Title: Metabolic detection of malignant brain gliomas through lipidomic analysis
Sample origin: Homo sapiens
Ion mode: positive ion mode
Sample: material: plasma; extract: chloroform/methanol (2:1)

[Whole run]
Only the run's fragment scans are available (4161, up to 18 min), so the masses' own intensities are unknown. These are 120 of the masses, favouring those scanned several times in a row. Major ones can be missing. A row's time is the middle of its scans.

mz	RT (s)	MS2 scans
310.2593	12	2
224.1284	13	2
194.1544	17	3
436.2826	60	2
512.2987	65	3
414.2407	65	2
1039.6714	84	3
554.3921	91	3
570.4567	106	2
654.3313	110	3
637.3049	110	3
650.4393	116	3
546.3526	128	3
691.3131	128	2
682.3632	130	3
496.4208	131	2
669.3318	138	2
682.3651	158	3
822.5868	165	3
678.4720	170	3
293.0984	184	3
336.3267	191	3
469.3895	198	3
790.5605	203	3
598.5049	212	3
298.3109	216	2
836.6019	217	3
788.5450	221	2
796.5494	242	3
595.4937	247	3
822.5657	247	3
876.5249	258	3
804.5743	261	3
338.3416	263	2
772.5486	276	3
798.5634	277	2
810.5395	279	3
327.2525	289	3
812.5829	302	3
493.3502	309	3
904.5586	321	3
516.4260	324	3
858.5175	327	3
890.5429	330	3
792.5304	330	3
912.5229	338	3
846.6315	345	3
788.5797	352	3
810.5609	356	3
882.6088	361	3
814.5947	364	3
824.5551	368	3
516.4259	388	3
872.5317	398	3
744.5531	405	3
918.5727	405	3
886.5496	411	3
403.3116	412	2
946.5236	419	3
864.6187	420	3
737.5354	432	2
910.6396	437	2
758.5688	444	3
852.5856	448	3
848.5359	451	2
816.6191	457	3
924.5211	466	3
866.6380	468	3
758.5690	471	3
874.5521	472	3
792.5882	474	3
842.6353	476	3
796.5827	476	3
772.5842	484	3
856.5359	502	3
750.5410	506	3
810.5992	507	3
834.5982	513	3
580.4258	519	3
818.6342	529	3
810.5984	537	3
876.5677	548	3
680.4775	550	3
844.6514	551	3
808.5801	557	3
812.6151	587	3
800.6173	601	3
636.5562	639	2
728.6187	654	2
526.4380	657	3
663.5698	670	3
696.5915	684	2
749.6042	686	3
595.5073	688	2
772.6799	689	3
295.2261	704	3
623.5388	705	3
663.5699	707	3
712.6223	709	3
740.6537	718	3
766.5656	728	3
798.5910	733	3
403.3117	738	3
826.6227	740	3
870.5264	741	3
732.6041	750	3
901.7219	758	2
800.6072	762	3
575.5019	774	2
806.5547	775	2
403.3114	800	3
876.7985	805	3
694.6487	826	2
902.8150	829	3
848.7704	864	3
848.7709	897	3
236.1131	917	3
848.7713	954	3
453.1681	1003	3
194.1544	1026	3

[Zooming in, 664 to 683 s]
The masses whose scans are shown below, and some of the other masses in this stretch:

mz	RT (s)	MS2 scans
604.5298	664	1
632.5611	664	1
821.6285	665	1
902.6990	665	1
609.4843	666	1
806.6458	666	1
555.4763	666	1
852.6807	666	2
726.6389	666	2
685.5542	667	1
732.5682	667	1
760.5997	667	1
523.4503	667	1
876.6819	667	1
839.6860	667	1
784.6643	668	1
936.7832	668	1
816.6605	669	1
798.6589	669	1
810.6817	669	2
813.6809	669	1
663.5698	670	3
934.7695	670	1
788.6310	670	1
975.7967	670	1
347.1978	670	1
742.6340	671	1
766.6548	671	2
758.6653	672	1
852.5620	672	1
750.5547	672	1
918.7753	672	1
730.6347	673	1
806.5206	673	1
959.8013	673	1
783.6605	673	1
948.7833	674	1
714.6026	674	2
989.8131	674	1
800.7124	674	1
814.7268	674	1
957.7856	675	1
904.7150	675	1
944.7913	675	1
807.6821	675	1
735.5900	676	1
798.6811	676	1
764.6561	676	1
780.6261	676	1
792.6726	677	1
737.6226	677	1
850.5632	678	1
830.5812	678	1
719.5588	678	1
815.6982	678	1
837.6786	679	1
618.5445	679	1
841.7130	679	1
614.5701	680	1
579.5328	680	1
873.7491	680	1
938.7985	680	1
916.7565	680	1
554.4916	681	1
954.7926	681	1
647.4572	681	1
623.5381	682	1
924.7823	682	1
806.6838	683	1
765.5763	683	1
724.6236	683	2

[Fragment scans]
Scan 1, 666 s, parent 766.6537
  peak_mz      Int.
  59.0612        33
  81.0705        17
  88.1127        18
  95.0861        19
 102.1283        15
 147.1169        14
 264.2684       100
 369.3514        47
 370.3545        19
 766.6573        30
Likely the lipid HexCer 40:1;O2 (C46H89NO8, [M+H-H2O]+). Confidence 0.84.
Peak assignments:
766.6573 precursor
369.3514 C27H45+
264.2684 C18H34N+
147.1169 C11H15+
102.1283 C6H16N+
95.0861 C7H11+
88.1127 C5H14N+
81.0705 C6H9+

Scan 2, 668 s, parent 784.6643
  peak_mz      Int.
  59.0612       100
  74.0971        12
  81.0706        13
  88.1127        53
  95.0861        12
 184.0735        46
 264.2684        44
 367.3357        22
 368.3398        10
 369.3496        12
Elutes with scan 1, and together they fit one molecule, C46H89NO8, as [M+H-H2O]+ there and [M+H]+ here. HexCer 18:1;O2/22:0, C46H89NO8, [M+H]+; hexosylceramide by its class-specific fragments.
Peak assignments:
367.3357 C27H43+
264.2684 C18H34N+
95.0861 C7H11+
88.1127 C5H14N+
81.0706 C6H9+
74.0971 C4H12N+

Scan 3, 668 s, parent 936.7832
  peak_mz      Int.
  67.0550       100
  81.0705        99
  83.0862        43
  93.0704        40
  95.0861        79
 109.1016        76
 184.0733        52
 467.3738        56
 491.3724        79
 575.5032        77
By mass alone: 109.1016 C8H13+, 95.0861 C7H11+, 93.0704 C7H9+, 83.0862 C6H11+, 81.0705 C6H9+, 67.0550 C5H7+. No confident formula. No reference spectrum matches.

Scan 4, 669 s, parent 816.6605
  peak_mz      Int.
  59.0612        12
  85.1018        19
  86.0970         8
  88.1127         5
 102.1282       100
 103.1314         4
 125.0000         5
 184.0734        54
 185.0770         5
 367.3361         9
By mass alone: 102.1282 C6H16N+, 86.0970 C5H12N+, 85.1018 C6H13+, 59.0612 C2H7N2+. No confident formula. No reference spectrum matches.

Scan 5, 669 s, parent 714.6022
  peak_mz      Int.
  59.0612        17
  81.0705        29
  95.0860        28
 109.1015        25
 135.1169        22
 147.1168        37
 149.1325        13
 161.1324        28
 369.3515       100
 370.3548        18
Best ion formula, uncertain: C45H80NO5+. Confidence 0.78.
Peak assignments:
369.3515 C27H45+
161.1324 C12H17+
149.1325 C11H17+
147.1168 C11H15+
135.1169 C10H15+
109.1015 C8H13+
95.0860 C7H11+
81.0705 C6H9+

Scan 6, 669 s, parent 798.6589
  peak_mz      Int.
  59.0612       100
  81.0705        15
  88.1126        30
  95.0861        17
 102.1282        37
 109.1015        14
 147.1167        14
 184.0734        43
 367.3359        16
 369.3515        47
By mass alone: 109.1015 C8H13+, 102.1282 C6H16N+, 95.0861 C7H11+, 88.1126 C5H14N+, 81.0705 C6H9+, 59.0612 C2H7N2+. No confident formula. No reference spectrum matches.

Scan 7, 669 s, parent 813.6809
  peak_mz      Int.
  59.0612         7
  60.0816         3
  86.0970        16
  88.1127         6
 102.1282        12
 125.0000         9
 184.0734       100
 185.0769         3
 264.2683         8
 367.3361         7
Lipid: SM 42:2;O2 (C47H93N2O6P, [M+H]+). Sum composition; the individual chains are not resolved.
Peak assignments:
264.2683 C18H34N+
125.0000 C2H6O4P+
102.1282 C6H16N+
88.1127 C5H14N+
86.0970 C5H12N+
59.0612 C2H7N2+

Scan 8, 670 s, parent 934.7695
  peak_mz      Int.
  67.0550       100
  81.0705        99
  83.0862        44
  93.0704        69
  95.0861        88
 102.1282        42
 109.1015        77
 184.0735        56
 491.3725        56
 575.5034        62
By mass alone: 109.1015 C8H13+, 102.1282 C6H16N+, 95.0861 C7H11+, 93.0704 C7H9+, 83.0862 C6H11+, 81.0705 C6H9+, 67.0550 C5H7+. No confident formula. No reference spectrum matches.

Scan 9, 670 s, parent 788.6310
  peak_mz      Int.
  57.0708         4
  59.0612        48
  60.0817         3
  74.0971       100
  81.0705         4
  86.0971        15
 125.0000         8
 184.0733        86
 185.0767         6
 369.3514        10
By mass alone: 86.0971 C5H12N+, 74.0971 C4H12N+, 59.0612 C2H7N2+. No confident formula. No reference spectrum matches.

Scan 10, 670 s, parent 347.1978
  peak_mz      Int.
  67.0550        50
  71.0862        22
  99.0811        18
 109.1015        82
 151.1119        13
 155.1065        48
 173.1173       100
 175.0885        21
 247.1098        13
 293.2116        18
By mass alone: 109.1015 C8H13+, 71.0862 C5H11+, 67.0550 C5H7+. Ranked ion formulas (unconfirmed): C19H27N2O4+ 0.13. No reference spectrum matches.

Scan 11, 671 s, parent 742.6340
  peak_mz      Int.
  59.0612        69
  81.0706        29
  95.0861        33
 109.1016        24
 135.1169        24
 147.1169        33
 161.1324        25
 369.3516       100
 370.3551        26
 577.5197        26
Likely formula C47H80O5 ([M+NH4]+, ion C47H84NO5+). Confidence 0.71.
Ranked candidates for C47H80O5 [M+NH4]+:
CCCCCC(O)C=CC1C(O)CC(O)C1CCCCCCC(=O)OC1CCC2(C)C(=CCC3C2CCC2(C)C(C(C)CCCC(C)C)CCC32)C1 (25%)
other (75%)
Peak assignments:
577.5197 C37H69O4+
369.3516 C27H45+
161.1324 C12H17+
147.1169 C11H15+
135.1169 C10H15+
109.1016 C8H13+
95.0861 C7H11+
81.0706 C6H9+

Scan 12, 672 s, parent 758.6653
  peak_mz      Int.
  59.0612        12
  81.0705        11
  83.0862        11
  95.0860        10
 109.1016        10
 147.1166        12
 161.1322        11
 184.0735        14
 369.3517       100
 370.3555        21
By mass alone: 109.1016 C8H13+, 95.0860 C7H11+, 83.0862 C6H11+, 81.0705 C6H9+, 59.0612 C2H7N2+. No confident formula. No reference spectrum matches.

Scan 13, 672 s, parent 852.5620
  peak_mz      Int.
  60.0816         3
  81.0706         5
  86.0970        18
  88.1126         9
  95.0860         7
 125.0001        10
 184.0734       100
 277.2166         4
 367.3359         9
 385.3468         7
By mass alone: 95.0860 C7H11+, 88.1126 C5H14N+, 86.0970 C5H12N+, 81.0706 C6H9+. No confident formula. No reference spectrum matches.

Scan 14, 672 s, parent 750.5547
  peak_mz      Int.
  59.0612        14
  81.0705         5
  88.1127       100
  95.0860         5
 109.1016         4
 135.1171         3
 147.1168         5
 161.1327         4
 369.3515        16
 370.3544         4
By mass alone: 95.0860 C7H11+, 88.1127 C5H14N+, 59.0612 C2H7N2+. No confident formula. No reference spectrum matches.

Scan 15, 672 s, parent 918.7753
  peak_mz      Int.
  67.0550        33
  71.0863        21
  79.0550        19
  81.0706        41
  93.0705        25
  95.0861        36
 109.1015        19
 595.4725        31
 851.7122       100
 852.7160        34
By mass alone: 109.1015 C8H13+, 95.0861 C7H11+, 93.0705 C7H9+, 81.0706 C6H9+, 79.0550 C6H7+, 71.0863 C5H11+, 67.0550 C5H7+. No confident formula. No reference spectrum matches.

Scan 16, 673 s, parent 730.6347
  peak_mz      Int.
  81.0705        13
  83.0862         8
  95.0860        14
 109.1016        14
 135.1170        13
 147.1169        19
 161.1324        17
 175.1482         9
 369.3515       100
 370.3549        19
Ranked ion formulas (unconfirmed): C46H84NO5+ 0.72. Top candidate: [M+NH4]+ of C46H80O5. Assuming C46H84NO5+: assigned ions: 369.3515 C27H45+, 175.1482 C13H19+, 161.1324 C12H17+, 147.1169 C11H15+, 135.1170 C10H15+, 109.1016 C8H13+, 95.0860 C7H11+, 83.0862 C6H11+, 81.0705 C6H9+. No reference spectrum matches.

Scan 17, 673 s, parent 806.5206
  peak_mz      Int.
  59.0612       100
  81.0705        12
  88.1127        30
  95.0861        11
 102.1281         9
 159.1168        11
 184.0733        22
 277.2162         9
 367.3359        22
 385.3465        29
By mass alone: 102.1281 C6H16N+, 95.0861 C7H11+, 88.1127 C5H14N+, 81.0705 C6H9+, 59.0612 C2H7N2+. No confident formula. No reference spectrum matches.

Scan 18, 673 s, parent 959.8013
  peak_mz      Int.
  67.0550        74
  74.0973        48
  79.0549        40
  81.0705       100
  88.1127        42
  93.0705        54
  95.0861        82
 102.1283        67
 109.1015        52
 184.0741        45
By mass alone: 109.1015 C8H13+, 102.1283 C6H16N+, 95.0861 C7H11+, 93.0705 C7H9+, 88.1127 C5H14N+, 81.0705 C6H9+, 79.0549 C6H7+, 74.0973 C4H12N+, 67.0550 C5H7+. No confident formula. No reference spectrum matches.

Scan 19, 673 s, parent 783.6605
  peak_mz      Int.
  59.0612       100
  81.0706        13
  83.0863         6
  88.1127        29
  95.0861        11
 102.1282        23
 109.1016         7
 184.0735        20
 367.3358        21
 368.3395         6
By mass alone: 109.1016 C8H13+, 102.1282 C6H16N+, 95.0861 C7H11+, 88.1127 C5H14N+, 83.0863 C6H11+, 81.0706 C6H9+, 59.0612 C2H7N2+. No confident formula. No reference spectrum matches.

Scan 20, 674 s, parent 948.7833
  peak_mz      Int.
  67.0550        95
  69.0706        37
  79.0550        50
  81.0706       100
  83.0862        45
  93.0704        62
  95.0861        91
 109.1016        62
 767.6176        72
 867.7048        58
By mass alone: 109.1016 C8H13+, 95.0861 C7H11+, 93.0704 C7H9+, 83.0862 C6H11+, 81.0706 C6H9+, 79.0550 C6H7+, 69.0706 C5H9+, 67.0550 C5H7+. No confident formula. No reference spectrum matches.

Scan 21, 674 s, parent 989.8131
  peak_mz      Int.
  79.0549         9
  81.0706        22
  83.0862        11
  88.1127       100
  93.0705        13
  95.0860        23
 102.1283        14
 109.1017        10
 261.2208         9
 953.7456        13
By mass alone: 109.1017 C8H13+, 102.1283 C6H16N+, 95.0860 C7H11+, 93.0705 C7H9+, 88.1127 C5H14N+, 83.0862 C6H11+, 81.0706 C6H9+, 79.0549 C6H7+. No confident formula. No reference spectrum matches.

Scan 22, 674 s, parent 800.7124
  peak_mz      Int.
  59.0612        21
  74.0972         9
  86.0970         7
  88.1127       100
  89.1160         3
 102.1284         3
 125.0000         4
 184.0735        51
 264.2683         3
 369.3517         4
By mass alone: 88.1127 C5H14N+, 86.0970 C5H12N+, 74.0972 C4H12N+, 59.0612 C2H7N2+. No confident formula. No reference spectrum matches.

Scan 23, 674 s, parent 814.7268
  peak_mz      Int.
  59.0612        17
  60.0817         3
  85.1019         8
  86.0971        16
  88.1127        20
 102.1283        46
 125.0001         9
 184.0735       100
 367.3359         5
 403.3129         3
By mass alone: 102.1283 C6H16N+, 88.1127 C5H14N+, 86.0971 C5H12N+, 85.1019 C6H13+, 59.0612 C2H7N2+. No confident formula. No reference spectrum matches.

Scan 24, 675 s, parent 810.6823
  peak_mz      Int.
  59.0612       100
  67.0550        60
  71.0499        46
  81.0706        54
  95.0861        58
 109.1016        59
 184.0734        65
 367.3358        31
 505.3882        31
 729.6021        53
By mass alone: 109.1016 C8H13+, 95.0861 C7H11+, 81.0706 C6H9+, 67.0550 C5H7+, 59.0612 C2H7N2+. No confident formula. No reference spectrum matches.

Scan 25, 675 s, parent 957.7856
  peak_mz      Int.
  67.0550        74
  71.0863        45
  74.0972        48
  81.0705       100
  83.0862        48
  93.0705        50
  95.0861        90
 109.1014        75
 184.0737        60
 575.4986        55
By mass alone: 109.1014 C8H13+, 95.0861 C7H11+, 93.0705 C7H9+, 83.0862 C6H11+, 81.0705 C6H9+, 74.0972 C4H12N+, 71.0863 C5H11+, 67.0550 C5H7+. No confident formula. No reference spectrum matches.

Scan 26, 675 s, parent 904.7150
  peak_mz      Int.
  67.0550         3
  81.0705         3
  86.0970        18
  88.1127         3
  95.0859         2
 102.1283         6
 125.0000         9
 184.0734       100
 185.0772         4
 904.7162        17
Likely formula C54H98NO7P ([M+H]+, ion C54H99NO7P+). Confidence 0.87.
Peak assignments:
904.7162 precursor
125.0000 C2H6O4P+
102.1283 C6H16N+
86.0970 C5H12N+

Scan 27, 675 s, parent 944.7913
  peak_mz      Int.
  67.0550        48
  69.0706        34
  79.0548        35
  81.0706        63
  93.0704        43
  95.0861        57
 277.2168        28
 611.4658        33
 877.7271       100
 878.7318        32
Best ion formula, uncertain: C58H106NO8+. A better scan would help confirm this. Confidence 0.71.
Peak assignments:
877.7271 C57H97O6+
277.2168 C18H29O2+
95.0861 C7H11+
93.0704 C7H9+
81.0706 C6H9+
79.0548 C6H7+
69.0706 C5H9+
67.0550 C5H7+

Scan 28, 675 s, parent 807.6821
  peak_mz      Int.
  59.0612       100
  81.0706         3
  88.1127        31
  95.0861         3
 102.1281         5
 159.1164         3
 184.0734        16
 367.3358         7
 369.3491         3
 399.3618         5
Best ion formula, uncertain: C48H91N2O7+. Another ion of the same compound would help confirm this. Confidence 0.54.
Peak assignments:
102.1281 C6H16N+
88.1127 C5H14N+
59.0612 C2H7N2+

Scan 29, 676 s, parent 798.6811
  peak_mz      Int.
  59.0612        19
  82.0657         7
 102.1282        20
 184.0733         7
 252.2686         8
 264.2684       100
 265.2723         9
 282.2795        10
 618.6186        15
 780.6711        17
[M+H]+ of HexCer 18:1;O2/23:0, C47H91NO8 (rule-based lipid annotation).
Peak assignments:
780.6711 C47H90NO7+ (H2O lost)
618.6186 C41H80NO2+
282.2795 C18H36NO+
264.2684 C18H34N+
252.2686 C17H34N+
102.1282 C6H16N+
82.0657 C5H8N+

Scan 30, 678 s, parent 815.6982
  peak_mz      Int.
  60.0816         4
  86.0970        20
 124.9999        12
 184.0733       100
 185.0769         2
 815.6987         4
Fragments are those of a sphingomyelin. Mass fits SM 42:1;O2, C47H95N2O6P, as [M+H]+.
Peak assignments:
815.6987 precursor
124.9999 C2H6O4P+
86.0970 C5H12N+

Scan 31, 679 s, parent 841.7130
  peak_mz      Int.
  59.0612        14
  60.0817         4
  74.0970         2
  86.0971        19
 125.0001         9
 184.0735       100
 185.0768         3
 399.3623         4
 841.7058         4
[M+H]+ of SM 44:2;O2, C49H97N2O6P (rule-based lipid annotation). Sum composition; the individual chains are not resolved.
Peak assignments:
125.0001 C2H6O4P+
86.0971 C5H12N+
59.0612 C2H7N2+

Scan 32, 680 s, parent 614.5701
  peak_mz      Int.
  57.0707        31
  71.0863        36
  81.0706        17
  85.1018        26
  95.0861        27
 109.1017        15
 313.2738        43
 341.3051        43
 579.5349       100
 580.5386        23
Fragments are those of a diacylglycerol. Mass fits DG 16:0_18:0, C37H72O5, as [M+NH4]+. The spectrum gives chain length, not branching or attachment site.
Peak assignments:
579.5349 C37H71O4+ (H2O + NH3 lost)
341.3051 C21H41O3+
313.2738 C19H37O3+
109.1017 C8H13+
95.0861 C7H11+
85.1018 C6H13+
81.0706 C6H9+
71.0863 C5H11+
57.0707 C4H9+

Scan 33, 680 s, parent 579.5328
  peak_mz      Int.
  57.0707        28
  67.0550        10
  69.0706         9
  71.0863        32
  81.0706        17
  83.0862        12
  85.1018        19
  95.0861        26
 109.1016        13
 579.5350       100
Comes out with scan 32, and together they fit one molecule, C37H72O5, as [M+NH4]+ there and [M+H-H2O]+ here. The ion is then C37H71O4+.
Peak assignments:
579.5350 precursor
109.1016 C8H13+
95.0861 C7H11+
85.1018 C6H13+
83.0862 C6H11+
81.0706 C6H9+
71.0863 C5H11+
69.0706 C5H9+
67.0550 C5H7+
57.0707 C4H9+

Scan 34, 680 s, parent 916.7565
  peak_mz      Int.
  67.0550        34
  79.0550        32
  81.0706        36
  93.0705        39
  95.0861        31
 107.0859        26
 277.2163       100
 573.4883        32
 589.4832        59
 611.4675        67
The ion is C56H102NO8+. Confidence 0.92. Likely class: Glycerolipids.
Peak assignments:
589.4832 C37H65O5+
573.4883 C37H65O4+
277.2163 C18H29O2+
107.0859 C8H11+
95.0861 C7H11+
93.0705 C7H9+
81.0706 C6H9+
79.0550 C6H7+
67.0550 C5H7+

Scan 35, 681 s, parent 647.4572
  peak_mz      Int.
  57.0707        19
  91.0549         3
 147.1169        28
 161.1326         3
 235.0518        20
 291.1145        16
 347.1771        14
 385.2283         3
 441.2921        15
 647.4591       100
Likely formula C42H63O3P ([M+H]+, ion C42H64O3P+). Confidence 0.95. Likely class: Benzene and substituted derivatives.
Peak assignments:
647.4591 precursor
347.1771 C20H28O3P+
291.1145 C16H20O3P+
235.0518 C12H12O3P+
161.1326 C12H17+
147.1169 C11H15+
91.0549 C7H7+
57.0707 C4H9+

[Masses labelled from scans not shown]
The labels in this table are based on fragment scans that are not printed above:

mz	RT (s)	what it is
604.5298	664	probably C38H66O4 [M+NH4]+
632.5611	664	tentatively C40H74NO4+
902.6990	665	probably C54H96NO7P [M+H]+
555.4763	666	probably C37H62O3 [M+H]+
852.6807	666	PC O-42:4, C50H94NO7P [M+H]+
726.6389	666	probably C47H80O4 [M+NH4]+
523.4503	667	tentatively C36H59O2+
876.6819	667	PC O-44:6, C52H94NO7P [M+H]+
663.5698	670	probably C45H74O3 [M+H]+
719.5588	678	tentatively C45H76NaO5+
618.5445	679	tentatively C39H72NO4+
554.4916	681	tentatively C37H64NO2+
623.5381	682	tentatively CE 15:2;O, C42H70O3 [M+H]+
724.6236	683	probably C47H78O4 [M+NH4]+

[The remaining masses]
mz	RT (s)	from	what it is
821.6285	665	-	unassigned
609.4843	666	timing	probably [M+Na]+ of the molecule that gives 604.5298 (C38H66O4)
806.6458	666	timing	probably [M+Na]+ of the molecule that gives 784.6643 (HexCer 18:1;O2/22:0)
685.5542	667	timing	probably [M+Na]+ of the molecule that gives 663.5698 (C45H74O3)
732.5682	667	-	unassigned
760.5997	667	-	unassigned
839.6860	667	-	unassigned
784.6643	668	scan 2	HexCer 18:1;O2/22:0, C46H89NO8 [M+H]+
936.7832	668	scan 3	unassigned
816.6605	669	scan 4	unassigned
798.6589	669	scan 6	unassigned
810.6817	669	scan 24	unassigned
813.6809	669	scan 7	SM 42:2;O2, C47H93N2O6P [M+H]+
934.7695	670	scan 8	unassigned
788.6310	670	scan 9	unassigned
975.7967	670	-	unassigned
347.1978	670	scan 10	unassigned
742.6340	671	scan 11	probably C47H80O5 [M+NH4]+
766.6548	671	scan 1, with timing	probably [M+H-H2O]+ of the molecule that gives 784.6643 (HexCer 18:1;O2/22:0)
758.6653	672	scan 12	unassigned
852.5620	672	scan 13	unassigned
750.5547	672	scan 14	unassigned
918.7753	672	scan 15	unassigned
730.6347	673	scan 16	unassigned
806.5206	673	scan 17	unassigned
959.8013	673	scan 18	unassigned
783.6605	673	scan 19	unassigned
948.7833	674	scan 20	unassigned
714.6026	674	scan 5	tentatively C45H80NO5+
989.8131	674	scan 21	unassigned
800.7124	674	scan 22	unassigned
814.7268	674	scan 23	unassigned
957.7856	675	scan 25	unassigned
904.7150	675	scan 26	probably C54H98NO7P [M+H]+
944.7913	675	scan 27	tentatively C58H106NO8+
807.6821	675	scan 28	tentatively C48H91N2O7+
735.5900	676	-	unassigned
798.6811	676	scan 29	HexCer 18:1;O2/23:0, C47H91NO8 [M+H]+
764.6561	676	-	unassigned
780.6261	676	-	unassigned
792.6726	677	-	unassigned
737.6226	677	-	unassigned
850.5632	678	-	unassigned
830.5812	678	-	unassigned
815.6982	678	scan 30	SM 42:1;O2, C47H95N2O6P [M+H]+
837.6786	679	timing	probably [M+Na]+ of the molecule that gives 815.6982 (SM 42:1;O2)
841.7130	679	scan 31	SM 44:2;O2, C49H97N2O6P [M+H]+
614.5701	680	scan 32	DG 16:0_18:0, C37H72O5 [M+NH4]+
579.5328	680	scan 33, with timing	probably [M+H-H2O]+ of the molecule that gives 614.5701 (DG 16:0_18:0)
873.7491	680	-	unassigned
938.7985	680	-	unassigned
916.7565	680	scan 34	C56H102NO8+
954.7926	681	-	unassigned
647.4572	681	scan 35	probably C42H63O3P [M+H]+
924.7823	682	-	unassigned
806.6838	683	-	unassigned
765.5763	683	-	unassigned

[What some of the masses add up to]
- At 664 s, 2 masses probably come from one molecule, C38H66O4: 604.5298 [M+NH4]+ and 609.4843 [M+Na]+.
- At 668 s, 3 masses probably come from one molecule, HexCer 18:1;O2/22:0 (C46H89NO8): 784.6643 [M+H]+, 806.6458 [M+Na]+ and 766.6548 [M+H-H2O]+.
- At 670 s, 2 masses probably come from one molecule, C45H74O3: 663.5698 [M+H]+ and 685.5542 [M+Na]+.
- At 678 s, 2 masses probably come from one molecule, SM 42:1;O2 (C47H95N2O6P): 815.6982 [M+H]+ and 837.6786 [M+Na]+.
- At 680 s, 2 masses probably come from one molecule, DG 16:0_18:0 (C37H72O5): 614.5701 [M+NH4]+ and 579.5328 [M+H-H2O]+.